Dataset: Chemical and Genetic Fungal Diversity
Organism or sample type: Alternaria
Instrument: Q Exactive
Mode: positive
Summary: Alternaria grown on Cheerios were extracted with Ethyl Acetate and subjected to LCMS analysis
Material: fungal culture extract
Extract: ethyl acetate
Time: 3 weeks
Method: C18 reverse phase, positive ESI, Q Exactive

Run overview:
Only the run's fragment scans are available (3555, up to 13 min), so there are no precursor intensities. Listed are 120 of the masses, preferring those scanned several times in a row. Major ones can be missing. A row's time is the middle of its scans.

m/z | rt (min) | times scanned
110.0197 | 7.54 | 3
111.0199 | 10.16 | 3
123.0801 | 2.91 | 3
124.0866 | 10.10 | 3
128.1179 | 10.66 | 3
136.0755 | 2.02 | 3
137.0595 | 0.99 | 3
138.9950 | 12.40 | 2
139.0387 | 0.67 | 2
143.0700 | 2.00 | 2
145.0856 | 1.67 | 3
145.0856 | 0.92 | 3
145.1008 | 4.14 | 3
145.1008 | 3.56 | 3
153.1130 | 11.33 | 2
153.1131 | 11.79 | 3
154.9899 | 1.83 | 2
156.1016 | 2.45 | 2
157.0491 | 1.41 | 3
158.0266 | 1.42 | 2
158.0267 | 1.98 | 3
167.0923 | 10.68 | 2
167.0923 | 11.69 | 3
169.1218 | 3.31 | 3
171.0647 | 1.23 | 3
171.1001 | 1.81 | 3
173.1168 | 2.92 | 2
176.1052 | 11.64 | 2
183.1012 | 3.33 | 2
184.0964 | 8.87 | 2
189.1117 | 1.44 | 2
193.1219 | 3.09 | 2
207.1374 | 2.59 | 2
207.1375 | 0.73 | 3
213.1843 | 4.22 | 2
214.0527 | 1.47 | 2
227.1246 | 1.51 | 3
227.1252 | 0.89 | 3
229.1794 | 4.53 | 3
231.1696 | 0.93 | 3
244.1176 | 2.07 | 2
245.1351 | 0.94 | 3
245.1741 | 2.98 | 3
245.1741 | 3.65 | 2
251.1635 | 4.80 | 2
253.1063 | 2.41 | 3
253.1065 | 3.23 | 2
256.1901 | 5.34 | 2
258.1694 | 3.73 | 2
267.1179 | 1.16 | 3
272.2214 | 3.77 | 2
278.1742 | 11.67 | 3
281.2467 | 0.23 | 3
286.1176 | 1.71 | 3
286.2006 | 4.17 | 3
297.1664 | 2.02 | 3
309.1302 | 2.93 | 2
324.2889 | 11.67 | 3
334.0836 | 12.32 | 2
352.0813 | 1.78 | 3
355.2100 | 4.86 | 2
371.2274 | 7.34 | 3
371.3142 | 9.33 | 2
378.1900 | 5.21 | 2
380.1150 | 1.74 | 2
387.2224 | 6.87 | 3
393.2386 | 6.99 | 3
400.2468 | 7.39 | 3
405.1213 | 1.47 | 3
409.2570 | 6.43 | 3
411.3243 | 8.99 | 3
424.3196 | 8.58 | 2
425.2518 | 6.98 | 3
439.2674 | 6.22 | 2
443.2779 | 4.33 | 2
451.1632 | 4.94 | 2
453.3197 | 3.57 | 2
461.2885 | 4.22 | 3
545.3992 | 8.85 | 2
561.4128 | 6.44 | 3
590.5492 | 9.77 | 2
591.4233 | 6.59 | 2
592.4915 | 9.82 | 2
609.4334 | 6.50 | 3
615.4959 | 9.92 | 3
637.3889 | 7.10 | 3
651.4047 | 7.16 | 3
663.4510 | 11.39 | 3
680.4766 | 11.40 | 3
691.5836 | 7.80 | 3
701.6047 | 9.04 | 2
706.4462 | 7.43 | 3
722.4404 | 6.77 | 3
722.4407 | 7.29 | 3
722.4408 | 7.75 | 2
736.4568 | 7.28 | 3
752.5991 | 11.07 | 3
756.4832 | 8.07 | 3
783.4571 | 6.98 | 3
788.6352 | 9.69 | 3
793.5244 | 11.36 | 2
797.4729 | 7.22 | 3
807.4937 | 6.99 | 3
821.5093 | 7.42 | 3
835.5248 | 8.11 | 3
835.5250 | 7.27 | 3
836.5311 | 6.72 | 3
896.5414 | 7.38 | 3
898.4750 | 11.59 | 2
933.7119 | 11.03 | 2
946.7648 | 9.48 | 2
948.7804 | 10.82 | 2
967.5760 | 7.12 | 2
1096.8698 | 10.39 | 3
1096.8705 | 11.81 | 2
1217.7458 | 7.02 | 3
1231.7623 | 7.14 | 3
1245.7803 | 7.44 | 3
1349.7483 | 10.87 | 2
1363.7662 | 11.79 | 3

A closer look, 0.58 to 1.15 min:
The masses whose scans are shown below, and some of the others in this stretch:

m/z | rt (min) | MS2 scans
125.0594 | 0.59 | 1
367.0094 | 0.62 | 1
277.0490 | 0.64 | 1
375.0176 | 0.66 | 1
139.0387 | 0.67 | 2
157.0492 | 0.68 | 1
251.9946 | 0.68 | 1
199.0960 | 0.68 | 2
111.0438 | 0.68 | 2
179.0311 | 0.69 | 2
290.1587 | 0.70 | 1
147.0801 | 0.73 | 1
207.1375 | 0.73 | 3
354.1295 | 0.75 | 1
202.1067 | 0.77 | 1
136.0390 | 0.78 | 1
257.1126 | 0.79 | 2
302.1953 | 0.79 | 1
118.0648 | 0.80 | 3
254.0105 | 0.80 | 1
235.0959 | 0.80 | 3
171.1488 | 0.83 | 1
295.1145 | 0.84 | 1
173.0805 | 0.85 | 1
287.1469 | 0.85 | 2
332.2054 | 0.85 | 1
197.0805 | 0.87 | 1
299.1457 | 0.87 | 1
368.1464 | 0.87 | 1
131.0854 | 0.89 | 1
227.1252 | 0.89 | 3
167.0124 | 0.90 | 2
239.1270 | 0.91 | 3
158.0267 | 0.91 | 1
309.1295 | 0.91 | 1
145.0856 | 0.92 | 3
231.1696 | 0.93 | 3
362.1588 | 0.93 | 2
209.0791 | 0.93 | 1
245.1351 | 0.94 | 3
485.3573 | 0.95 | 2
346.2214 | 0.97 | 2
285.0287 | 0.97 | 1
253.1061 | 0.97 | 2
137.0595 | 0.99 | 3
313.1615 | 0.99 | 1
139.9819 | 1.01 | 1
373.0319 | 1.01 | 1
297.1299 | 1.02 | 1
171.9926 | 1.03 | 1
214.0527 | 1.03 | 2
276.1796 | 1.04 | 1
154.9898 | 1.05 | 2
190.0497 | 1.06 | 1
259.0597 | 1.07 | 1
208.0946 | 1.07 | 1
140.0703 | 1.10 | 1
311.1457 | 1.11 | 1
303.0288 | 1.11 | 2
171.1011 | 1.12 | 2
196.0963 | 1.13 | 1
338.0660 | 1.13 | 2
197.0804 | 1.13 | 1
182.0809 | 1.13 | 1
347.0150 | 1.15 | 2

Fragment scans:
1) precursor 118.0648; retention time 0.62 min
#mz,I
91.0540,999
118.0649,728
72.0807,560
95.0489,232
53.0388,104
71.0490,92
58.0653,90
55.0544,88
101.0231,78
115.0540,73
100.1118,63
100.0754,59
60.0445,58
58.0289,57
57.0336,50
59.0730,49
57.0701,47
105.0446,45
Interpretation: Ion formula probably C8H8N+. Estimated probability 0.75. Class: Benzene and substituted derivatives.
Peaks: m/z 53.0388 C4H5+ (C4H3N lost); m/z 91.0540 C7H7+ (HCN lost); m/z 118.0649 C8H8N+ (precursor)

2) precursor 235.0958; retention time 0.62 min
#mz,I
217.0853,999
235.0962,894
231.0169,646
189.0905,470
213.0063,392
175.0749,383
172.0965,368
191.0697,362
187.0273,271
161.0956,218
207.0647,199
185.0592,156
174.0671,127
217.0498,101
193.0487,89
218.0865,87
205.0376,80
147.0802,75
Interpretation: The ion is C13H15O4+. Estimated probability 0.99.
Peaks: m/z 147.0802 C10H11O+ (C3H4O3 lost); m/z 161.0956 C11H13O+ (C2H2O3 lost); m/z 174.0671 C11H10O2+•; m/z 175.0749 C11H11O2+ (C2H4O2 lost); m/z 185.0592 C12H9O2+; m/z 189.0905 C12H13O2+ (CH2O2 lost); m/z 191.0697 C11H11O3+ (C2H4O lost); m/z 193.0487 C10H9O4+ (C3H6 lost); m/z 207.0647 C11H11O4+ (C2H4 lost); m/z 217.0853 C13H13O3+ (H2O lost); m/z 235.0962 C13H15O4+ (precursor)

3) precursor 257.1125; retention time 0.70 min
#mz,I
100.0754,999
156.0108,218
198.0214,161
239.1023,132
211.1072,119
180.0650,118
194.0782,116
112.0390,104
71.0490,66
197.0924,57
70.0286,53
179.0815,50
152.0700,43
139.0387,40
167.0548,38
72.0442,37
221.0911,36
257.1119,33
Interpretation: C11H17N2O5+; most likely C11H16N2O5 as [M+H]+. No structure assigned. Estimated probability 0.72.
Structure candidates for C11H16N2O5 [M+H]+, most likely first: 0.10 CC(=O)NC(CC(=O)O)C(=O)N1CCCC1C=O (in silico); 0.90 none of these
Peaks: m/z 70.0286 C3H4NO+ (C8H13NO4 lost); m/z 71.0490 C4H7O+ (C7H10N2O4 lost); m/z 100.0754 C5H10NO+ (C6H7NO4 lost); m/z 112.0390 C5H6NO2+ (C6H11NO3 lost); m/z 139.0387 C7H7O3+ (C4H10N2O2 lost); m/z 152.0700 C8H10NO2+ (C3H7NO3 lost); m/z 179.0815 C9H11N2O2+ (C2H6O3 lost); m/z 180.0650 C9H10NO3+ (C2H7NO2 lost); m/z 197.0924 C9H13N2O3+ (C2H4O2 lost); m/z 211.1072 C10H15N2O3+ (CH2O2 lost); m/z 239.1023 C11H15N2O4+ (H2O lost); m/z 257.1119 C11H17N2O5+ (precursor)

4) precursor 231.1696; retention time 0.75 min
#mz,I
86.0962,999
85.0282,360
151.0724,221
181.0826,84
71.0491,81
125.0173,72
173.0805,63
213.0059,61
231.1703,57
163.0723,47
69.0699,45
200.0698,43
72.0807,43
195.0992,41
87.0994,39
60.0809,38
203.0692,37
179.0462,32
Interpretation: C11H23N2O3+; most likely C11H22N2O3 as [M+H]+. No structure assigned. Estimated probability 0.94.
Structure candidates for C11H22N2O3 [M+H]+, most likely first: 0.06 H-Ile-Val-OH, CCC(C)C(N)C(=O)NC(C(=O)O)C(C)C; 0.04 Leucylvaline, CC(C)CC(N)C(=O)NC(C(=O)O)C(C)C; 0.90 none of these
Peaks: m/z 69.0699 C5H9+ (C6H14N2O3 lost); m/z 71.0491 C4H7O+ (C7H16N2O2 lost); m/z 72.0807 C4H10N+ (C7H13NO3 lost); m/z 85.0282 C4H5O2+ (C7H18N2O lost); m/z 86.0962 C5H12N+ (C6H11NO3 lost); m/z 231.1703 C11H23N2O3+ (precursor)

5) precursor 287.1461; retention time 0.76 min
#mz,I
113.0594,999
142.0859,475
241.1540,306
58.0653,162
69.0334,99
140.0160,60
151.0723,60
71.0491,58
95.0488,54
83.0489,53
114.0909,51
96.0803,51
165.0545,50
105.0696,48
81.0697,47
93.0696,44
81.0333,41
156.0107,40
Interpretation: By mass alone: 142.0859 C7H12NO2+, 114.0909 C6H12NO+, 96.0803 C6H10N+, 95.0488 C6H7O+, 83.0489 C5H7O+, 71.0491 C4H7O+, 69.0334 C4H5O+, 58.0653 C3H8N+. No formula scored well. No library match.

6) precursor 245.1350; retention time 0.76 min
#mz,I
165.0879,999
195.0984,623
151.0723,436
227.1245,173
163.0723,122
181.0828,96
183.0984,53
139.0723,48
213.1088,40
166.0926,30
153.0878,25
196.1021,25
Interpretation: C8H17N6O3+; most likely C8H16N6O3 as [M+H]+. No structure assigned. Estimated probability 0.70.
Peaks: m/z 163.0723 C6H7N6+; m/z 165.0879 C6H9N6+; m/z 181.0828 C6H9N6O+; m/z 183.0984 C6H11N6O+ (C2H6O2 lost); m/z 195.0984 C7H11N6O+; m/z 213.1088 C7H13N6O2+ (CH4O lost); m/z 227.1245 C8H15N6O2+ (H2O lost)

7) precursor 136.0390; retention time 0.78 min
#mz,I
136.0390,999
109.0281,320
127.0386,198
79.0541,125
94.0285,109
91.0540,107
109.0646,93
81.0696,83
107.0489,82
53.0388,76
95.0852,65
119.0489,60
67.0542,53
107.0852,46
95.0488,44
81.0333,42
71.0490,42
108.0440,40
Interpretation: The ion is C7H6NO2+.

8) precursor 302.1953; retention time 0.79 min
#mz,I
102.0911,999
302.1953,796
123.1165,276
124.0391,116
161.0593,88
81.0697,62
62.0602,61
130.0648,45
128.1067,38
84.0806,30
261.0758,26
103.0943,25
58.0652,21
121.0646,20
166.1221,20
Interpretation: Tentatively CC1(C)CC(OC(=O)CCC(=O)O)CC(C)(C)N1CCO (C15H27NO5, [M+H]+). Estimated probability 0.63.
Structure candidates for C15H27NO5 [M+H]+, most likely first: 0.63 CC1(C)CC(OC(=O)CCC(=O)O)CC(C)(C)N1CCO; 0.05 CC1(C)CC(O)CC(C)(C)N1CCOC(=O)CCC(=O)O; 0.04 CCON1C(C)(C)CC(OC(=O)CCC(=O)O)CC1(C)C; 0.03 CC(O)N1C(C)(C)CC(OC(=O)CCC(=O)O)CC1(C)C; 0.25 none of these
Peaks: m/z 62.0602 C2H8NO+; m/z 81.0697 C6H9+; m/z 102.0911 C5H12NO+; m/z 123.1165 C9H15+ (C6H13NO5 lost); m/z 124.0391 C6H6NO2+; m/z 130.0648 C9H8N+; m/z 161.0593 C10H9O2+; m/z 302.1953 C15H28NO5+ (precursor)

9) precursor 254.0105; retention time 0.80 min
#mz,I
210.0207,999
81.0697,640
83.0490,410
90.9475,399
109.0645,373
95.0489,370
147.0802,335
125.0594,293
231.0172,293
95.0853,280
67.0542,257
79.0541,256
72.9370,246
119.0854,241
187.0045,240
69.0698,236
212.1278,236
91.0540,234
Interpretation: Precursor loses CO2 to 210.0207. By mass alone: 95.0489 C6H7O+, 91.0540 C7H7+, 79.0541 C6H7+. Commonly read as 91.0540 (benzyl or tropylium), though other structures fit. No formula scored well. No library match.

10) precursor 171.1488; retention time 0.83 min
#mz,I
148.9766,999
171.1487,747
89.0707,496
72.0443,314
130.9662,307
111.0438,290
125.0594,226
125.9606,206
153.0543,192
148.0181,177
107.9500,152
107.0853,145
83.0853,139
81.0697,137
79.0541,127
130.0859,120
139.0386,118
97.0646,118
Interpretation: Ion formula probably C9H19N2O+. Much of the strong signal is not assigned to this ion.

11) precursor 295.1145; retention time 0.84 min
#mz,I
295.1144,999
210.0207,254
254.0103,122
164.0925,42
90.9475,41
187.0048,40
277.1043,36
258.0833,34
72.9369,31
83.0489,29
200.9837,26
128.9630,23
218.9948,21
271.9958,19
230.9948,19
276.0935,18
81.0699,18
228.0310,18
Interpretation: Ion formula probably C11H15N6O4+. This spectrum alone may not be enough to confirm it.

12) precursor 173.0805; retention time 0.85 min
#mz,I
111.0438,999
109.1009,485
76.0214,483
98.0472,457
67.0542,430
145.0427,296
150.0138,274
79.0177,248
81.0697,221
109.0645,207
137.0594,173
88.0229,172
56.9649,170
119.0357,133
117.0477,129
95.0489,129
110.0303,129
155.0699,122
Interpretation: The ion is C8H13O4+.

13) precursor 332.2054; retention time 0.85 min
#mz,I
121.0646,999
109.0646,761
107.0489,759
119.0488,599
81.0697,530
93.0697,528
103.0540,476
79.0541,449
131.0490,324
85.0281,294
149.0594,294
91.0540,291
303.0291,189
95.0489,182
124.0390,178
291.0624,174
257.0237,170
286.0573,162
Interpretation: C16H30NO6+; most likely C16H26O6 as [M+NH4]+. No structure assigned. Estimated probability 0.78.
Peaks: m/z 79.0541 C6H7+; m/z 81.0697 C6H9+; m/z 85.0281 C4H5O2+; m/z 91.0540 C7H7+; m/z 93.0697 C7H9+; m/z 95.0489 C6H7O+; m/z 103.0540 C8H7+; m/z 107.0489 C7H7O+; m/z 109.0646 C7H9O+; m/z 119.0488 C8H7O+; m/z 121.0646 C8H9O+; m/z 131.0490 C9H7O+; m/z 149.0594 C9H9O2+

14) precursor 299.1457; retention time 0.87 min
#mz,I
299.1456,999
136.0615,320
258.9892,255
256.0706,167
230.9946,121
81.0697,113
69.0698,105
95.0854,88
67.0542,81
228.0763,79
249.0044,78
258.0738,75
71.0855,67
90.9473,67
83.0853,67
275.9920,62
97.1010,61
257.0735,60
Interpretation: By mass alone: 136.0615 C5H6N5+, 97.1010 C7H13+, 95.0854 C7H11+, 83.0853 C6H11+, 81.0697 C6H9+, 71.0855 C5H11+, 69.0698 C5H9+, 67.0542 C5H7+. Commonly read as 136.0615 (protonated adenine), though other structures fit. No formula scored well. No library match.

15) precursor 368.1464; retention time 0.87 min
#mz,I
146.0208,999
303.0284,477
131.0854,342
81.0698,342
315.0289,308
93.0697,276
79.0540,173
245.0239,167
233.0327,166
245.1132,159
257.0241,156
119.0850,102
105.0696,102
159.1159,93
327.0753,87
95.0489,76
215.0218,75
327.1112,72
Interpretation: By mass alone: 159.1159 C12H15+, 131.0854 C10H11+, 119.0850 C9H11+, 105.0696 C8H9+, 95.0489 C6H7O+, 93.0697 C7H9+, 81.0698 C6H9+, 79.0540 C6H7+. No formula scored well. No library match.

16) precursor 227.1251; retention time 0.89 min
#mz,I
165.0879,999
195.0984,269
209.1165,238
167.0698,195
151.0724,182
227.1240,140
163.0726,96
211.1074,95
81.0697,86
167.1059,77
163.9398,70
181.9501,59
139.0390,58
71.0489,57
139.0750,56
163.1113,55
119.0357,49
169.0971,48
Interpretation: Elutes with scan 6, and together they fit one molecule, C8H16N6O3, as [M+H]+ there and [M+H-H2O]+ here. Going by this scan only: Precursor loses CH4O to 195.0984. By mass alone: 71.0489 C4H7O+. Formula candidates: C10H20NaO4+, score 0.14. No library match.

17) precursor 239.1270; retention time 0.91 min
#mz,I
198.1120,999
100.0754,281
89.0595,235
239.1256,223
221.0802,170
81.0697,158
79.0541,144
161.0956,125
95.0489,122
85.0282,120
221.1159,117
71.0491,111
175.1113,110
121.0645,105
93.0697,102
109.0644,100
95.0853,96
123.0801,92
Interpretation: C13H19O4+; most likely C13H18O4 as [M+H]+. No structure assigned. Estimated probability 0.79.
Peaks: m/z 71.0491 C4H7O+ (C9H12O3 lost); m/z 79.0541 C6H7+ (C7H12O4 lost); m/z 81.0697 C6H9+ (C7H10O4 lost); m/z 85.0282 C4H5O2+ (C9H14O2 lost); m/z 89.0595 C4H9O2+ (C9H10O2 lost); m/z 93.0697 C7H9+ (C6H10O4 lost); m/z 95.0489 C6H7O+ (C7H12O3 lost); m/z 95.0853 C7H11+ (C6H8O4 lost); m/z 109.0644 C7H9O+ (C6H10O3 lost); m/z 121.0645 C8H9O+ (C5H10O3 lost); m/z 123.0801 C8H11O+ (C5H8O3 lost); m/z 161.0956 C11H13O+ (C2H6O3 lost); m/z 175.1113 C12H15O+ (CH2O2 + H2O lost); m/z 221.1159 C13H17O3+ (H2O lost); m/z 239.1256 C13H19O4+ (precursor)

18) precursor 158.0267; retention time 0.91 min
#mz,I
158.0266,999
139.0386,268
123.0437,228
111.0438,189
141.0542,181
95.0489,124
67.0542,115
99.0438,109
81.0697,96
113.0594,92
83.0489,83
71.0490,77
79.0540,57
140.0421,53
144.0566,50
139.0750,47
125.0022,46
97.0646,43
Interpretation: Ion formula probably C6H8NO2S+. This spectrum alone may not be enough to confirm it.

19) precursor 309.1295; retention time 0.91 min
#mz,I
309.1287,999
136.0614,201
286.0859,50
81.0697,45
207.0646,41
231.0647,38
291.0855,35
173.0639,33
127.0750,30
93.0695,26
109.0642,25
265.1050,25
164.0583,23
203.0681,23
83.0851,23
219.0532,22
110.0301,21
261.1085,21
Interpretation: Ion formula probably C14H22NaO6+. Another ion of the same compound would help confirm this.

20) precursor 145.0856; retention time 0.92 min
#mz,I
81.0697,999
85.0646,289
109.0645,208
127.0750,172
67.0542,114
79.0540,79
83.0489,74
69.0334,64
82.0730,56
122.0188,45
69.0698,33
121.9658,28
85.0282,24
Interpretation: The ion is C7H13O3+. Estimated probability 1.00.
Peaks: m/z 67.0542 C5H7+ (C2H6O3 lost); m/z 69.0334 C4H5O+ (C3H8O2 lost); m/z 79.0540 C6H7+; m/z 81.0697 C6H9+ (CH2O2 + H2O lost); m/z 83.0489 C5H7O+ (C2H6O2 lost); m/z 85.0646 C5H9O+ (C2H4O2 lost); m/z 109.0645 C7H9O+ (2 H2O lost); m/z 127.0750 C7H11O2+ (H2O lost)

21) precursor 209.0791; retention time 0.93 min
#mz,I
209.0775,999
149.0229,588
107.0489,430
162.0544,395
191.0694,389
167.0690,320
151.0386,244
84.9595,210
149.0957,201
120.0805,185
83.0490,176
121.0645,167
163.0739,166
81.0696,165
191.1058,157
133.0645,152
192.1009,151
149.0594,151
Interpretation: Precursor loses H2O to 191.0694, C2H2O to 167.0690, CH2O2 to 163.0739. By mass alone: 149.0957 C10H13O+, 121.0645 C8H9O+, 107.0489 C7H7O+, 83.0490 C5H7O+, 81.0696 C6H9+. Formula candidates: C6H14ClN4O2+, score 0.11. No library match.

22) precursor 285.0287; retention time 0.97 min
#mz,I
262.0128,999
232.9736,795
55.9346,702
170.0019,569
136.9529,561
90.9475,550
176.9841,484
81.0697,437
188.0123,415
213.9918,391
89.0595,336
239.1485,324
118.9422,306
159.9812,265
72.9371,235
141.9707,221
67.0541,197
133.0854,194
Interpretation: By mass alone: 133.0854 C6H13O3+, 89.0595 C4H9O2+, 81.0697 C6H9+, 67.0541 C5H7+. Commonly read as 133.0854 (polyethylene glycol unit), 89.0595 (polyethylene glycol unit), though other structures fit. No formula scored well. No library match.

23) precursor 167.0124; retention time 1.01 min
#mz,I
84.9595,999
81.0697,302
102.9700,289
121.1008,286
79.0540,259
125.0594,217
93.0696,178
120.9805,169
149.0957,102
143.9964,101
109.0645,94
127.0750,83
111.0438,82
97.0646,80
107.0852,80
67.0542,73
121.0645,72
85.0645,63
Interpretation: Reads as calcium adduct ion (CaC5H7N2O2+). This scan alone may not settle the call. Estimated probability 0.87.

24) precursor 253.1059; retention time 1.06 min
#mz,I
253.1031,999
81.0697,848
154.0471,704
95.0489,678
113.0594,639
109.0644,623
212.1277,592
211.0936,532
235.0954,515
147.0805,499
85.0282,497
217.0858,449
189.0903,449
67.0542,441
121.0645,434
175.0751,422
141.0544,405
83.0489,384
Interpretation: Precursor loses H2O to 235.0954, 2 H2O to 217.0858, CH2O2 + H2O to 189.0903, C5H8O4 to 121.0645. By mass alone: 141.0544 C7H9O3+, 121.0645 C8H9O+, 113.0594 C6H9O2+, 109.0644 C7H9O+, 95.0489 C6H7O+, 85.0282 C4H5O2+, 83.0489 C5H7O+, 81.0697 C6H9+, 67.0542 C5H7+. No formula scored well. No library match.

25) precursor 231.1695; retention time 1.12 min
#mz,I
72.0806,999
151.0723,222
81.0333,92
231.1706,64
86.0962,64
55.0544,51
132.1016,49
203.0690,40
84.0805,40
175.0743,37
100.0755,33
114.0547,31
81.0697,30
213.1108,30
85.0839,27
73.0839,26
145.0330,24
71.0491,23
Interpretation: C11H23N2O3+; most likely C11H22N2O3 as [M+H]+. No structure assigned. Estimated probability 0.94.
Structure candidates for C11H22N2O3 [M+H]+, most likely first: 0.14 Valylleucine, CC(C)CC(NC(=O)C(N)C(C)C)C(=O)O; 0.06 ValylIsoleucine, CCC(C)C(NC(=O)C(N)C(C)C)C(=O)O; 0.80 none of these
Peaks: m/z 55.0544 C4H7+ (C7H16N2O3 lost); m/z 72.0806 C4H10N+ (C7H13NO3 lost); m/z 81.0333 C5H5O+; m/z 86.0962 C5H12N+ (C6H11NO3 lost); m/z 132.1016 C6H14NO2+ (C5H9NO lost); m/z 231.1706 C11H23N2O3+ (precursor)

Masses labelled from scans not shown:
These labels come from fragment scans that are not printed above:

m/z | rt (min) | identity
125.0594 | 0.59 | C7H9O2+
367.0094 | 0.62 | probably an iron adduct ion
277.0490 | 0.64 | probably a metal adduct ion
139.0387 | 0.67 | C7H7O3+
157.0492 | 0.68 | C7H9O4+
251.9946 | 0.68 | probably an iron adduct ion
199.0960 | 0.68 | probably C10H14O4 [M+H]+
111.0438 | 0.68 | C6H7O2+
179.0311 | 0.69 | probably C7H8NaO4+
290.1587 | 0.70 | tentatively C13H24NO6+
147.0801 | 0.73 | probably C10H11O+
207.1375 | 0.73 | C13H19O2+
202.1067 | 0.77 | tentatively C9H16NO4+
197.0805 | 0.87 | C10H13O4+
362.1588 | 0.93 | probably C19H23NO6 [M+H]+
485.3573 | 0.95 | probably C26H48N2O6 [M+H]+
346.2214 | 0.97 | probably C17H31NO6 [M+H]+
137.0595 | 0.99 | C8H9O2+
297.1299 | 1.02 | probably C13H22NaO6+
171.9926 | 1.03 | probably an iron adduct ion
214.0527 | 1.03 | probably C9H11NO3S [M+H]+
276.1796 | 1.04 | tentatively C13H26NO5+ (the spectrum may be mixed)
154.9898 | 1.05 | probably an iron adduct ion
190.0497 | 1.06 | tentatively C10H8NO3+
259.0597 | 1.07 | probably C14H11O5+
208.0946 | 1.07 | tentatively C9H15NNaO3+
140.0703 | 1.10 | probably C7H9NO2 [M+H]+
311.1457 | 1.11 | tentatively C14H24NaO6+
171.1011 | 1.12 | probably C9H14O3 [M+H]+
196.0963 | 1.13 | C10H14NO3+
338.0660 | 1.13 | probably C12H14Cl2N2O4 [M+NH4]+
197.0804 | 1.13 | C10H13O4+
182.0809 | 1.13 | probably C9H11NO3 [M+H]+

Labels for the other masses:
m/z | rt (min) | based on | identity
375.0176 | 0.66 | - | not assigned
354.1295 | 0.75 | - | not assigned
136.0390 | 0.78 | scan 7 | probably C7H6NO2+
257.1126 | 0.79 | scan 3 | probably C11H16N2O5 [M+H]+
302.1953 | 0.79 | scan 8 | tentatively CC1(C)CC(OC(=O)CCC(=O)O)CC(C)(C)N1CCO, C15H27NO5 [M+H]+, usually a lab contaminant
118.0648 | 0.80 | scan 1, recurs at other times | tentatively C8H8N+ (perhaps background, or a peak's tail)
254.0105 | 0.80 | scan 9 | not assigned
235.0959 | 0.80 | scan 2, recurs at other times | C13H15O4+ (perhaps background, or a peak's tail)
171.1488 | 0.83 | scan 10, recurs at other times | tentatively C9H19N2O+ (the spectrum may be mixed) (perhaps background, or a peak's tail)
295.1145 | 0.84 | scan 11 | tentatively C11H15N6O4+
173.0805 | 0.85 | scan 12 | probably C8H13O4+
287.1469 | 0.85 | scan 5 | not assigned
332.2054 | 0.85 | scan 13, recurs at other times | probably C16H26O6 [M+NH4]+ (perhaps background, or a peak's tail)
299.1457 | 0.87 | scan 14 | not assigned
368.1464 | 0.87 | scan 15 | not assigned
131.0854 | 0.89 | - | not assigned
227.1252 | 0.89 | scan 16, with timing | probably [M+H-H2O]+ of the molecule that gives 245.1351 (C8H16N6O3)
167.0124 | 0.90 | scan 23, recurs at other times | probably a calcium adduct ion (perhaps background, or a peak's tail)
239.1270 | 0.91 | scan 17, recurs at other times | probably C13H18O4 [M+H]+ (perhaps background, or a peak's tail)
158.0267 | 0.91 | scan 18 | tentatively C6H8NO2S+
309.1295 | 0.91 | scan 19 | tentatively C14H22NaO6+
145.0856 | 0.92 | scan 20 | C7H13O3+
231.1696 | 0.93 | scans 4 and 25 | probably C11H22N2O3 [M+H]+
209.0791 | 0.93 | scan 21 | not assigned
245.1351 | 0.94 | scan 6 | probably C8H16N6O3 [M+H]+
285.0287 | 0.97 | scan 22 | not assigned
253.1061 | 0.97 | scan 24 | not assigned
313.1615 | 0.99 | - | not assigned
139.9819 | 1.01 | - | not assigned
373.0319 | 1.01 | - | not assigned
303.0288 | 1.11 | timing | probably [M+H-H2O]+ of the molecule that gives 338.0660 (C12H14Cl2N2O4)
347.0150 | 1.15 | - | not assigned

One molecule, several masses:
- At 0.94 min, 2 masses probably come from one molecule, C8H16N6O3: 245.1351 [M+H]+ and 227.1252 [M+H-H2O]+.
- At 1.13 min, 2 masses probably come from one molecule, C12H14Cl2N2O4: 338.0660 [M+NH4]+ and 303.0288 [M+H-H2O]+.